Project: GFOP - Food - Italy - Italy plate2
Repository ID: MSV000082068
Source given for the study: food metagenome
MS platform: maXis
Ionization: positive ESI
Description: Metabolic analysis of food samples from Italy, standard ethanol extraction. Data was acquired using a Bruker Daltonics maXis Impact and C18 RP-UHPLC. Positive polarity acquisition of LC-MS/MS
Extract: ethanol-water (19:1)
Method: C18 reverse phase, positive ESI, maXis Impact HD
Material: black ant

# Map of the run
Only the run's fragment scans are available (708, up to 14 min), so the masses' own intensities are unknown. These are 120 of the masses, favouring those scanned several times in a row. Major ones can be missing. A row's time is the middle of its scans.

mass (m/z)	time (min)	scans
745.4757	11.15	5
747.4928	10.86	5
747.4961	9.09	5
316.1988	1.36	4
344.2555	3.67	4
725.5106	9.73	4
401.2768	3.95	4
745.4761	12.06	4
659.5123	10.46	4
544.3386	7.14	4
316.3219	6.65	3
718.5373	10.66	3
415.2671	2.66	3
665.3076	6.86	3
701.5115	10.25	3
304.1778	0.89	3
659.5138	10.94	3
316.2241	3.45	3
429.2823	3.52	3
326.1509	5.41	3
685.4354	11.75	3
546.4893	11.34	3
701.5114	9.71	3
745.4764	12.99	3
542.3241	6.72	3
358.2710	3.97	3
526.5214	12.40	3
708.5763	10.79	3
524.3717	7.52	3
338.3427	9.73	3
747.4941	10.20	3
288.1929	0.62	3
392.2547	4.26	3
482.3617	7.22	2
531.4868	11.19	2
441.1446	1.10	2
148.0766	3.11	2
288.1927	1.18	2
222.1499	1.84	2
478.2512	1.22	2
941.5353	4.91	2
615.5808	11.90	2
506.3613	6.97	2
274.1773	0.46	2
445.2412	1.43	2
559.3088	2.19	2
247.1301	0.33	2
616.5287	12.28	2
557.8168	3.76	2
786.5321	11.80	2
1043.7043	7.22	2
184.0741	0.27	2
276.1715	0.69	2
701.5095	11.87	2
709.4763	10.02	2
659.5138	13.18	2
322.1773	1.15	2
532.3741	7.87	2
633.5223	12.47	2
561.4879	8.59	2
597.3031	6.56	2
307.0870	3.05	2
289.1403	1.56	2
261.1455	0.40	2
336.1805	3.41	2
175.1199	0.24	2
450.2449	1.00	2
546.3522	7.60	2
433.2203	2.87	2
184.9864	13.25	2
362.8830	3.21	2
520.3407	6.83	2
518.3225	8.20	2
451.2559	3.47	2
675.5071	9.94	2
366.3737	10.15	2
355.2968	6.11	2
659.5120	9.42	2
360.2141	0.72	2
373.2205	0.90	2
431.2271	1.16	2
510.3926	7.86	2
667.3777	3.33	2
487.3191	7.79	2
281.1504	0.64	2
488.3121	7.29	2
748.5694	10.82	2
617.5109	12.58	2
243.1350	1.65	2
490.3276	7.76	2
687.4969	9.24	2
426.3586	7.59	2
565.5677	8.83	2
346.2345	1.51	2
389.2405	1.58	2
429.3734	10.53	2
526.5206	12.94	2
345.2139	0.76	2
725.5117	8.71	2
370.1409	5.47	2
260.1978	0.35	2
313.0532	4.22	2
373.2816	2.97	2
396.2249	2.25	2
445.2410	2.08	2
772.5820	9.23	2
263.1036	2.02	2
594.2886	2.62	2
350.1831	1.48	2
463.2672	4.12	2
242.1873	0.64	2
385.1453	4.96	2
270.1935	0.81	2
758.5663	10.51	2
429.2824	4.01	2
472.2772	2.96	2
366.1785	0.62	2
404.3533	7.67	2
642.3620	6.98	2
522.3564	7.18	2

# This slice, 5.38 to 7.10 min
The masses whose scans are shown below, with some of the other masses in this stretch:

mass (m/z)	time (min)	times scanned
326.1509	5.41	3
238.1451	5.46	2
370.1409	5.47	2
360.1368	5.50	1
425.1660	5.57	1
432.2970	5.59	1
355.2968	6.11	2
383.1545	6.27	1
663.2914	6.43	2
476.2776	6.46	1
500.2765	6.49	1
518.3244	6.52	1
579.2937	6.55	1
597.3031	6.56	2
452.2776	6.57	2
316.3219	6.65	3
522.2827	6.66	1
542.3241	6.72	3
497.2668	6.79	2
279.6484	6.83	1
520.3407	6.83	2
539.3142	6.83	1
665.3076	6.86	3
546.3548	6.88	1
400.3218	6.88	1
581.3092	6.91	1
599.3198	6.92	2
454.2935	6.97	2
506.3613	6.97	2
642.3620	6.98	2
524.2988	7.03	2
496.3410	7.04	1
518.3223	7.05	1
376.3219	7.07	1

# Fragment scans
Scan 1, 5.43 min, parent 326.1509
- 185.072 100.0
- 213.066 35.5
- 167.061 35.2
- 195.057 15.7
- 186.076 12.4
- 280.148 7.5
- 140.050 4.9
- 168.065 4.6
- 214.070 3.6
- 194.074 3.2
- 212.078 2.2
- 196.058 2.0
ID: Tentatively CC(C)CC(NC(=O)c1cc2c(cn1)[nH]c1ccccc12)C(=O)O or a related isomer (C18H19N3O3, [M+H]+). Likely class: Carboxylic acids and derivatives.
Assigned peaks:
  280.148 = C17H18N3O+ (loss of CH2O2)
  195.057 = C12H7N2O+ (loss of C6H13NO2)
  185.072 = C11H9N2O+ (loss of C7H11NO2)
  167.061 = C11H7N2+ (loss of C7H13NO3)
  140.050 = C10H6N+ (loss of C8H14N2O3)

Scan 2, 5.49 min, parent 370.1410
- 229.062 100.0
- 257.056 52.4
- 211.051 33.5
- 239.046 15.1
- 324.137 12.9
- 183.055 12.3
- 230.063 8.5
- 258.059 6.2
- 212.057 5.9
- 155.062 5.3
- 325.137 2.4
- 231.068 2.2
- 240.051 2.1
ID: C19H20N3O5+; most likely C19H19N3O5 as [M+H]+. No structure assigned. Likely class: Carboxylic acids and derivatives.
Assigned peaks:
  324.137 = C18H18N3O3+ (loss of CH2O2)
  257.056 = C13H9N2O4+ (loss of C6H11NO)
  239.046 = C13H7N2O3+ (loss of C6H13NO2)
  229.062 = C12H9N2O3+ (loss of C7H11NO2)
  211.051 = C12H7N2O2+ (loss of C7H13NO3)
  155.062 = C10H7N2+

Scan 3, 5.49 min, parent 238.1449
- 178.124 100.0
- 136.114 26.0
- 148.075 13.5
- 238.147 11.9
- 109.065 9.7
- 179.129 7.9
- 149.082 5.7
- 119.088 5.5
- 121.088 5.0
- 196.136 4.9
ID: C13H20NO3+; most likely C13H19NO3 as [M+H]+. No structure assigned. A better scan would help confirm this.
Assigned peaks:
  238.147 = precursor
  178.124 = C11H16NO+ (loss of C2H4O2)
  109.065 = C7H9O+ (loss of C6H11NO2)

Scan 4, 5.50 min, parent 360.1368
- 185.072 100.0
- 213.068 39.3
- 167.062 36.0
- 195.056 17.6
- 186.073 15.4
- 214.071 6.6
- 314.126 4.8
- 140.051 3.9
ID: [M+H]+ of C21H17N3O3, probably O=C(NC(Cc1ccccc1)C(=O)O)c1nccc2c1[nH]c1ccccc12.
Assigned peaks:
  213.068 = C12H9N2O2+ (loss of C9H9NO)
  195.056 = C12H7N2O+ from *C(=O)c1nccc2c1[nH]c1ccccc12
  185.072 = C11H9N2O+ (loss of C10H9NO2)
  167.062 = C11H7N2+ from *c1nccc2c1[nH]c1ccccc12
Chance of each structure for C21H17N3O3 [M+H]+:
  0.72 O=C(NC(Cc1ccccc1)C(=O)O)c1nccc2c1[nH]c1ccccc12
  0.06 O=C(NC(Cc1ccccc1)C(=O)O)c1cc2c(cn1)[nH]c1ccccc12
  0.22 other

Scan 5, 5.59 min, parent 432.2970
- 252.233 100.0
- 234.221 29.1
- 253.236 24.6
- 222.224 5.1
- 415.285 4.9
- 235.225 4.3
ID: Ion formula probably C22H42NO7+.
Assigned peaks:
  252.233 = C16H30NO+ (loss of C6H12O6)
  222.224 = C15H28N+

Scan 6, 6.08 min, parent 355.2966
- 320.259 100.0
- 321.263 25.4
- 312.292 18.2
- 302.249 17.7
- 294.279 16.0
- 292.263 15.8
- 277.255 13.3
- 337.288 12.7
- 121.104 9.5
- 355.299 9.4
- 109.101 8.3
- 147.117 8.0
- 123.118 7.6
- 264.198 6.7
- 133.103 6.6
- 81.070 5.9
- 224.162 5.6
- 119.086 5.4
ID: The ion is C20H39N2O3+.
Assigned peaks:
  355.299 = precursor
  337.288 = C20H37N2O2+ (loss of H2O)
  320.259 = C20H34NO2+ (loss of H2O + NH3)
  312.292 = C19H38NO2+ (loss of HNCO)
  302.249 = C20H32NO+ (loss of 2 H2O + NH3)
  277.255 = C19H33O+ (loss of CH6N2O2)
  147.117 = C11H15+
  123.118 = C9H15+
  119.086 = C9H11+
  81.070 = C6H9+

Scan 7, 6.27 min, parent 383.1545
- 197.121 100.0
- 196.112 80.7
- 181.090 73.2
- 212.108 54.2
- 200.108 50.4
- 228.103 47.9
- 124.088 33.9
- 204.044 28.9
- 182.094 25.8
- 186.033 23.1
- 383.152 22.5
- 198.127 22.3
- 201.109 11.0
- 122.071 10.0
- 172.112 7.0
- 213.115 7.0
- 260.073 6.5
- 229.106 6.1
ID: Ion formula probably C20H23N4O2S+. Likely class: Benzene and substituted derivatives.
Assigned peaks:
  383.152 = precursor
  260.073 = C17H10NO2+
  228.103 = C14H14NO2+ (loss of C6H9N3S)
  213.115 = C12H13N4+ (loss of C8H10O2S)
  212.108 = C14H14NO+ (loss of C6H9N3OS)
  200.108 = C13H14NO+ (loss of C7H9N3OS)
  197.121 = C14H15N+•
  124.088 = C6H10N3+

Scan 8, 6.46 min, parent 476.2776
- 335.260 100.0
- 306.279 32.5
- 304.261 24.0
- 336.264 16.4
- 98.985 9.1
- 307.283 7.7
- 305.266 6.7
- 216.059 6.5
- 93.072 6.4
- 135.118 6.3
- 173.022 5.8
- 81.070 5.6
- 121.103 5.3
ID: lysophosphatidylethanolamine; LPE 18:3; C23H42NO7P; [M+H]+.
Assigned peaks:
  335.260 = C21H35O3+ (loss of C2H8NO4P)
  173.022 = C3H10O6P+
  135.118 = C10H15+
  98.985 = H4O4P+
  81.070 = C6H9+

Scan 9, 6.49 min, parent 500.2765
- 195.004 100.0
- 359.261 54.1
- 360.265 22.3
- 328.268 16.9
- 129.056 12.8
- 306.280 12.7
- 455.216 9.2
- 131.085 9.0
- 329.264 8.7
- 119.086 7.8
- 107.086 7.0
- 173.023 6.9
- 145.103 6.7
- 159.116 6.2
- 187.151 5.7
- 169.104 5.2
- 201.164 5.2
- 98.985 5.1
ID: lysophosphatidylethanolamine; LPE 20:5; C25H42NO7P; [M+H]+.
Assigned peaks:
  359.261 = C23H35O3+ (loss of C2H8NO4P)
  306.280 = C20H36NO+ (loss of C5H7O6P)
  201.164 = C15H21+
  145.103 = C11H13+
  129.056 = C6H9O3+
  119.086 = C9H11+
  107.086 = C8H11+
  98.985 = H4O4P+

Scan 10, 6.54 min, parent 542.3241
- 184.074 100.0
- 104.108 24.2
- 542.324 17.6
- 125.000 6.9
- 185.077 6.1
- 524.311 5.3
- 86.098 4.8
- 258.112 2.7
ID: Lipid: LPC 20:5 (C28H48NO7P, [M+H]+). Double-bond position and branching are not determined.
Assigned peaks:
  542.324 = precursor
  184.074 = C5H15NO4P+
  104.108 = C5H14NO+

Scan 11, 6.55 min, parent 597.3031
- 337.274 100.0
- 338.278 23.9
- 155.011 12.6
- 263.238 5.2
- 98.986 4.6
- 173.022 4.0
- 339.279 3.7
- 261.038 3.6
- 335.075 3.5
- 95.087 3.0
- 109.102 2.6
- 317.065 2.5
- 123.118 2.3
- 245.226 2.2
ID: The ion is C27H50O12P+. A better scan would help confirm this.

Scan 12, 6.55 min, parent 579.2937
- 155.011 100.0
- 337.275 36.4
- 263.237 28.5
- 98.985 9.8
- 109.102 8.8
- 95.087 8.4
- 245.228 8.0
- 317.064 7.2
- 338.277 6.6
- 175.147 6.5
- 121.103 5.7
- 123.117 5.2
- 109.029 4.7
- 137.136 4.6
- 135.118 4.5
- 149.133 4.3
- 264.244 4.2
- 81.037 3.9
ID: Ion formula probably C27H48O11P+.
Assigned peaks:
  337.275 = C21H37O3+
  317.064 = C9H18O10P+
  245.228 = C18H29+
  155.011 = C3H8O5P+
  149.133 = C11H17+
  135.118 = C10H15+
  109.102 = C8H13+
  109.029 = C6H5O2+
  98.985 = H4O4P+
  95.087 = C7H11+

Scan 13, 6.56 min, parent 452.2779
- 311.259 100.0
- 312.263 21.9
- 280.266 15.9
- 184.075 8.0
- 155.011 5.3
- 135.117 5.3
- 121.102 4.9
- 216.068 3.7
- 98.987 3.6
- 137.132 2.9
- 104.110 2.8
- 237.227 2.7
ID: The ion is C21H43NO7P+. Likely class: Glycerophospholipids.
Assigned peaks:
  311.259 = C19H35O3+ (loss of C2H8NO4P)
  280.266 = C18H34NO+ (loss of C3H9O6P)
  184.075 = C5H15NO4P+
  155.011 = C3H8O5P+
  135.117 = C10H15+
  121.102 = C9H13+

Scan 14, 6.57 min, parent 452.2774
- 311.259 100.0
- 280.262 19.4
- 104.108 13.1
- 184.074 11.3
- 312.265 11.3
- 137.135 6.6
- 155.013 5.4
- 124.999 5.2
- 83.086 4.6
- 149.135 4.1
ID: The ion is C21H43NO7P+. Likely class: Glycerophospholipids.
Assigned peaks:
  311.259 = C19H35O3+ (loss of C2H8NO4P)
  184.074 = C5H15NO4P+
  104.108 = C5H14NO+
  83.086 = C6H11+

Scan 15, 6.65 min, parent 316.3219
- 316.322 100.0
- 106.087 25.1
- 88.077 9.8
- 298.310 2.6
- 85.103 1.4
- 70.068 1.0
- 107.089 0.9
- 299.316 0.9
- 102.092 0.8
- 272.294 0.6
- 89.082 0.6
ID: C19H42NO2+; most likely C19H41NO2 as [M+H]+. No structure assigned. A better scan would help confirm this.
Assigned peaks:
  316.322 = precursor
  106.087 = C4H12NO2+
  85.103 = C6H13+
Chance of each structure:
  0.08 2-amino-2-methyloctadecane-3,5-diol, CCCCCCCCCCCCCC(O)CC(O)C(C)(C)N as [M+H]+
  0.05 2-(methylamino)octadecane-3,5-diol, CCCCCCCCCCCCCC(O)CC(O)C(C)NC as [M+H]+
  0.05 FA 19:0, CCCCCCCCCCCCCCCCCCC(=O)O as [M+NH4]+
  0.82 other

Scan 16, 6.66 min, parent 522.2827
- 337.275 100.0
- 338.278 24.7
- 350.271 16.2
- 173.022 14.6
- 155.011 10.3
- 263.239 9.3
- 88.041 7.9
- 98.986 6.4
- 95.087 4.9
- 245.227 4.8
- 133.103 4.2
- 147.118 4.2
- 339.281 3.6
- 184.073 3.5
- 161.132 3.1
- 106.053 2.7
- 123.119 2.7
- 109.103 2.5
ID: Probably LPS 18:2, C24H44NO9P, as [M+H]+.
Assigned peaks:
  350.271 = C21H36NO3+ (loss of C3H9O6P)
  337.275 = C21H37O3+ (loss of C3H8NO6P)
  263.239 = C18H31O+
  173.022 = C3H10O6P+
  155.011 = C3H8O5P+
  147.118 = C11H15+
  133.103 = C10H13+
  95.087 = C7H11+
  88.041 = C3H6NO2+

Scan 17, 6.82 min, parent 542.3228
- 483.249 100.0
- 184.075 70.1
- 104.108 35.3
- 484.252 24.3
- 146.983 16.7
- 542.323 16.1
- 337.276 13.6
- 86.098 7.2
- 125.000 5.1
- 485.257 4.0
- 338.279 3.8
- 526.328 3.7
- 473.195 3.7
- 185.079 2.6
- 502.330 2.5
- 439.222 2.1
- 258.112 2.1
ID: The ion is C26H50NNaO7P+. Likely class: Glycerophospholipids.
Assigned peaks:
  542.323 = precursor
  337.276 = C21H37O3+
  146.983 = C2H5NaO4P+
  104.108 = C5H14NO+

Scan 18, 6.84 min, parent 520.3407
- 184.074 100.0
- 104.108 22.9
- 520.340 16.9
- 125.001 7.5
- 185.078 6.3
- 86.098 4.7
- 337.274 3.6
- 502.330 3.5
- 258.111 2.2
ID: LPC 18:2, C26H50NO7P, [M+H]+; lysophosphatidylcholine by its class-specific fragments. Double-bond position and branching are not determined.
Assigned peaks:
  520.340 = precursor
  184.074 = C5H15NO4P+
  125.001 = C2H6O4P+
  104.108 = C5H14NO+
  86.098 = C5H12N+

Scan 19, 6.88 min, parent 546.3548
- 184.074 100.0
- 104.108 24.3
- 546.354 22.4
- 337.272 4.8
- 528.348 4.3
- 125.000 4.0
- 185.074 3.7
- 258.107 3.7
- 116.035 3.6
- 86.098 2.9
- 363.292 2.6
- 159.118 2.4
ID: LPC 20:3, C28H52NO7P, [M+H]+; lysophosphatidylcholine by its class-specific fragments.
Assigned peaks:
  546.354 = precursor
  528.348 = C28H51NO6P+ (loss of H2O)
  184.074 = C5H15NO4P+
  104.108 = C5H14NO+

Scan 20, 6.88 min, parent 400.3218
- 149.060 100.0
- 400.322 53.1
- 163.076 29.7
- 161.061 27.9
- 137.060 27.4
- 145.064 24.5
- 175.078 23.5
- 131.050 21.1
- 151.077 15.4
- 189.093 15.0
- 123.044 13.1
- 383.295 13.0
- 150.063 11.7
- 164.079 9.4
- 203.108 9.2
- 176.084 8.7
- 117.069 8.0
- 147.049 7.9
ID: Formula candidates: C26H42NO2+, score 0.82. If right, neutral C26H41NO2, [M+H]+. If C26H42NO2+: assigned product ions: 383.295 C26H39O2+, 203.108 C13H15O2+, 163.076 C10H11O2+, 161.061 C10H9O2+, 151.077 C9H11O2+, 149.060 C9H9O2+, 137.060 C8H9O2+, 131.050 C9H7O+.

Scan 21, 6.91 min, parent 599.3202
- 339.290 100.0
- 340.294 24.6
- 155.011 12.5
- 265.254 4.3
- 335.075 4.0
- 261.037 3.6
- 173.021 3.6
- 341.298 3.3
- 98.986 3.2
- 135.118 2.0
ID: C27H52O12P+; most likely C27H51O12P as [M+H]+. No structure assigned. Likely class: Glycerophospholipids.
Assigned peaks:
  339.290 = C21H39O3+
  265.254 = C18H33O+
  155.011 = C3H8O5P+

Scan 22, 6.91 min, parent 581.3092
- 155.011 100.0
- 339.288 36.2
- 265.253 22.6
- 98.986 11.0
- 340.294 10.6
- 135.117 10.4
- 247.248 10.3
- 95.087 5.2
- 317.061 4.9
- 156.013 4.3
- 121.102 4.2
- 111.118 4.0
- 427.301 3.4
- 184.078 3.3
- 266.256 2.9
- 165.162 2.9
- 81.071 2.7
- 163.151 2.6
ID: Appears at about the same time as scan 21, and together they fit one molecule, C27H51O12P, as [M+H]+ there and [M+H-H2O]+ here. Tentatively the lipid LPI 18:1 (C27H51O12P, [M+H-H2O]+).
Assigned peaks:
  265.253 = C18H33O+
  155.011 = C3H8O5P+
  135.117 = C10H15+
  121.102 = C9H13+
  111.118 = C8H15+
  98.986 = H4O4P+
  95.087 = C7H11+

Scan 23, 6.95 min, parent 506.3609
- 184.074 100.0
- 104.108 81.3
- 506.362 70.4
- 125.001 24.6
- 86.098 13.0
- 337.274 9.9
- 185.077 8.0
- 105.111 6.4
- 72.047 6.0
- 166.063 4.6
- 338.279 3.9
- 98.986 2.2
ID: [M+H]+ of LPC O-18:2, C26H52NO6P.
Assigned peaks:
  506.362 = precursor
  184.074 = C5H15NO4P+
  125.001 = C2H6O4P+
  104.108 = C5H14NO+
  86.098 = C5H12N+

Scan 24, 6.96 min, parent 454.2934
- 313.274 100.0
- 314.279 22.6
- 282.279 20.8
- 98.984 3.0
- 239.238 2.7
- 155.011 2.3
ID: lysophosphatidylethanolamine; LPE 16:0; C21H44NO7P; [M+H]+. Branching and the place of the chain on the backbone are not determined.

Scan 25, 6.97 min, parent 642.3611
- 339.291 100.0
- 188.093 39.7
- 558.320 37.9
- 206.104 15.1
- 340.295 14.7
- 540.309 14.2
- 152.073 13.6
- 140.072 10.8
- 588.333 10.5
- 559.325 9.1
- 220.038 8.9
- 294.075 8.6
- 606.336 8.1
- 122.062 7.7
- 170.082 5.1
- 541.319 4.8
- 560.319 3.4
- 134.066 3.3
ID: Neutral losses: 3 H2O to 588.333. Low-mass fragments fit 140.072 C7H10NO2+, 122.062 C7H8NO+.

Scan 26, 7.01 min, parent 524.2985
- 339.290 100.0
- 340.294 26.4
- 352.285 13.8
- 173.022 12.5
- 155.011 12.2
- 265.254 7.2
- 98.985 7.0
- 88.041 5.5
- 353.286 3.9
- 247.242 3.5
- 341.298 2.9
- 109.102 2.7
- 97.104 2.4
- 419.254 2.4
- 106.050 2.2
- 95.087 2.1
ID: C24H46NO9P, [M+H]+: LPS 18:1 or an isomer (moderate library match).
Assigned peaks:
  339.290 = C21H39O3+ (loss of C3H8NO6P)
  265.254 = C18H33O+
  173.022 = C3H10O6P+
  155.011 = C3H8O5P+
  109.102 = C8H13+
  106.050 = C3H8NO3+
  98.985 = H4O4P+
  88.041 = C3H6NO2+

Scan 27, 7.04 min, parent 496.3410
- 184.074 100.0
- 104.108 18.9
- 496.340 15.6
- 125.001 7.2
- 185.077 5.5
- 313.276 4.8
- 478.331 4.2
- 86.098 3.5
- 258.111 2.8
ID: lysophosphatidylcholine; LPC 16:0; C24H50NO7P; [M+H]+. The spectrum gives chain length, not branching or attachment site.
Assigned peaks:
  496.340 = precursor
  478.331 = C24H49NO6P+ (loss of H2O)
  313.276 = C19H37O3+ (loss of C5H14NO4P)
  184.074 = C5H15NO4P+
  125.001 = C2H6O4P+
  104.108 = C5H14NO+

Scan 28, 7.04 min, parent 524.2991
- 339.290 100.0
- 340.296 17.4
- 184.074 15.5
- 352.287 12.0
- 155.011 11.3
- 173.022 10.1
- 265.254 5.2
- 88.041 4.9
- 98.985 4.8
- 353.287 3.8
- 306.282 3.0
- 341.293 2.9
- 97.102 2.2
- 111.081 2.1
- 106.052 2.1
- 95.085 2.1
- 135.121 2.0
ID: [M+H]+ of C24H46NO9P. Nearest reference: LPS 18:1; the fit is partial. Double-bond position and branching are not determined. Belongs to lysophosphatidylserine.
Assigned peaks:
  352.287 = C21H38NO3+ (loss of C3H9O6P)
  339.290 = C21H39O3+ (loss of C3H8NO6P)
  265.254 = C18H33O+
  173.022 = C3H10O6P+
  155.011 = C3H8O5P+
  106.052 = C3H8NO3+
  98.985 = H4O4P+
  88.041 = C3H6NO2+

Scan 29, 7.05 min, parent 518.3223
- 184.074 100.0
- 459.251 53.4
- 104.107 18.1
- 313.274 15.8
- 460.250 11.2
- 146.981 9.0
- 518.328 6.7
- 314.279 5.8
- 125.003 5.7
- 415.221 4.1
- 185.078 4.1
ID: Elutes with scan 27, and the two masses fit one molecule, C24H50NO7P, as [M+H]+ there and [M+Na]+ here. The ion is then C24H50NNaO7P+.
Assigned peaks:
  518.328 = precursor
  459.251 = C21H41NaO7P+ (loss of C3H9N)
  104.107 = C5H14NO+

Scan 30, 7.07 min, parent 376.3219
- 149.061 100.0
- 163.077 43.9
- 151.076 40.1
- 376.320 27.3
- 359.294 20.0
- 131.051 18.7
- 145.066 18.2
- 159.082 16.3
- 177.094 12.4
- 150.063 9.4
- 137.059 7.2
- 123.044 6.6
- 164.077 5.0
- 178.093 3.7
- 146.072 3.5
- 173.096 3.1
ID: The ion is C24H42NO2+. Likely class: Carboxylic acids and derivatives.
Assigned peaks:
  376.320 = precursor
  163.077 = C10H11O2+
  159.082 = C11H11O+
  151.076 = C9H11O2+
  149.061 = C9H9O2+
  145.066 = C10H9O+
  131.051 = C9H7O+
  123.044 = C7H7O2+

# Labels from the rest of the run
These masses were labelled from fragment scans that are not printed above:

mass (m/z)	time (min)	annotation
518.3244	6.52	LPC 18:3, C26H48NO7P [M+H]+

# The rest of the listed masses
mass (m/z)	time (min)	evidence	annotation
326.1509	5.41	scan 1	tentatively CC(C)CC(NC(=O)c1cc2c(cn1)[nH]c1ccccc12)C(=O)O or an isomer, C18H19N3O3 [M+H]+
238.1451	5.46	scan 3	probably C13H19NO3 [M+H]+
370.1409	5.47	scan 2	probably C19H19N3O5 [M+H]+
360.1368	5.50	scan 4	likely O=C(NC(Cc1ccccc1)C(=O)O)c1nccc2c1[nH]c1ccccc12, C21H17N3O3 [M+H]+
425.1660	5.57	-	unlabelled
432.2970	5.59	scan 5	tentatively C22H42NO7+
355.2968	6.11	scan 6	C20H39N2O3+
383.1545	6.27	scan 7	tentatively C20H23N4O2S+
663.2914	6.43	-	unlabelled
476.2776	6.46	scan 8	LPE 18:3, C23H42NO7P [M+H]+
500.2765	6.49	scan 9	LPE 20:5, C25H42NO7P [M+H]+
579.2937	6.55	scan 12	tentatively C27H48O11P+
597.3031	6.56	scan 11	probably C27H50O12P+
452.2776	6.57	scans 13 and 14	C21H43NO7P+
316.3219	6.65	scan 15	probably C19H41NO2 [M+H]+
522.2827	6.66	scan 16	likely LPS 18:2, C24H44NO9P [M+H]+
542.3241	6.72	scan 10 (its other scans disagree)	LPC 20:5, C28H48NO7P [M+H]+
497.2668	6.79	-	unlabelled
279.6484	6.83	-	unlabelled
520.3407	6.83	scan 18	LPC 18:2, C26H50NO7P [M+H]+
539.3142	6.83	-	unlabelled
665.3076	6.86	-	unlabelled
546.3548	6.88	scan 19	LPC 20:3, C28H52NO7P [M+H]+
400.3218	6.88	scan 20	unlabelled
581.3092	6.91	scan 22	tentatively LPI 18:1, C27H51O12P [M+H-H2O]+
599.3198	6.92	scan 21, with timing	probably [M+H]+ of the molecule that gives 581.3092 (tentatively LPI 18:1)
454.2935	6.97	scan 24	LPE 16:0, C21H44NO7P [M+H]+
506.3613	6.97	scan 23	LPC O-18:2, C26H52NO6P [M+H]+
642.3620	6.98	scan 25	unlabelled
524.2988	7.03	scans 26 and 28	tentatively LPS 18:1 or an isomer, C24H46NO9P [M+H]+
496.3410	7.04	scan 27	LPC 16:0, C24H50NO7P [M+H]+
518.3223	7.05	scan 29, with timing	probably [M+Na]+ of the molecule that gives 496.3410 (LPC 16:0)
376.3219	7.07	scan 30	C24H42NO2+

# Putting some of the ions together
- At 6.91 min, 2 masses probably come from one molecule, tentatively LPI 18:1 (C27H51O12P): 581.3092 [M+H-H2O]+ and 599.3198 [M+H]+.
- At 7.04 min, 2 masses probably come from one molecule, LPC 16:0 (C24H50NO7P): 496.3410 [M+H]+ and 518.3223 [M+Na]+.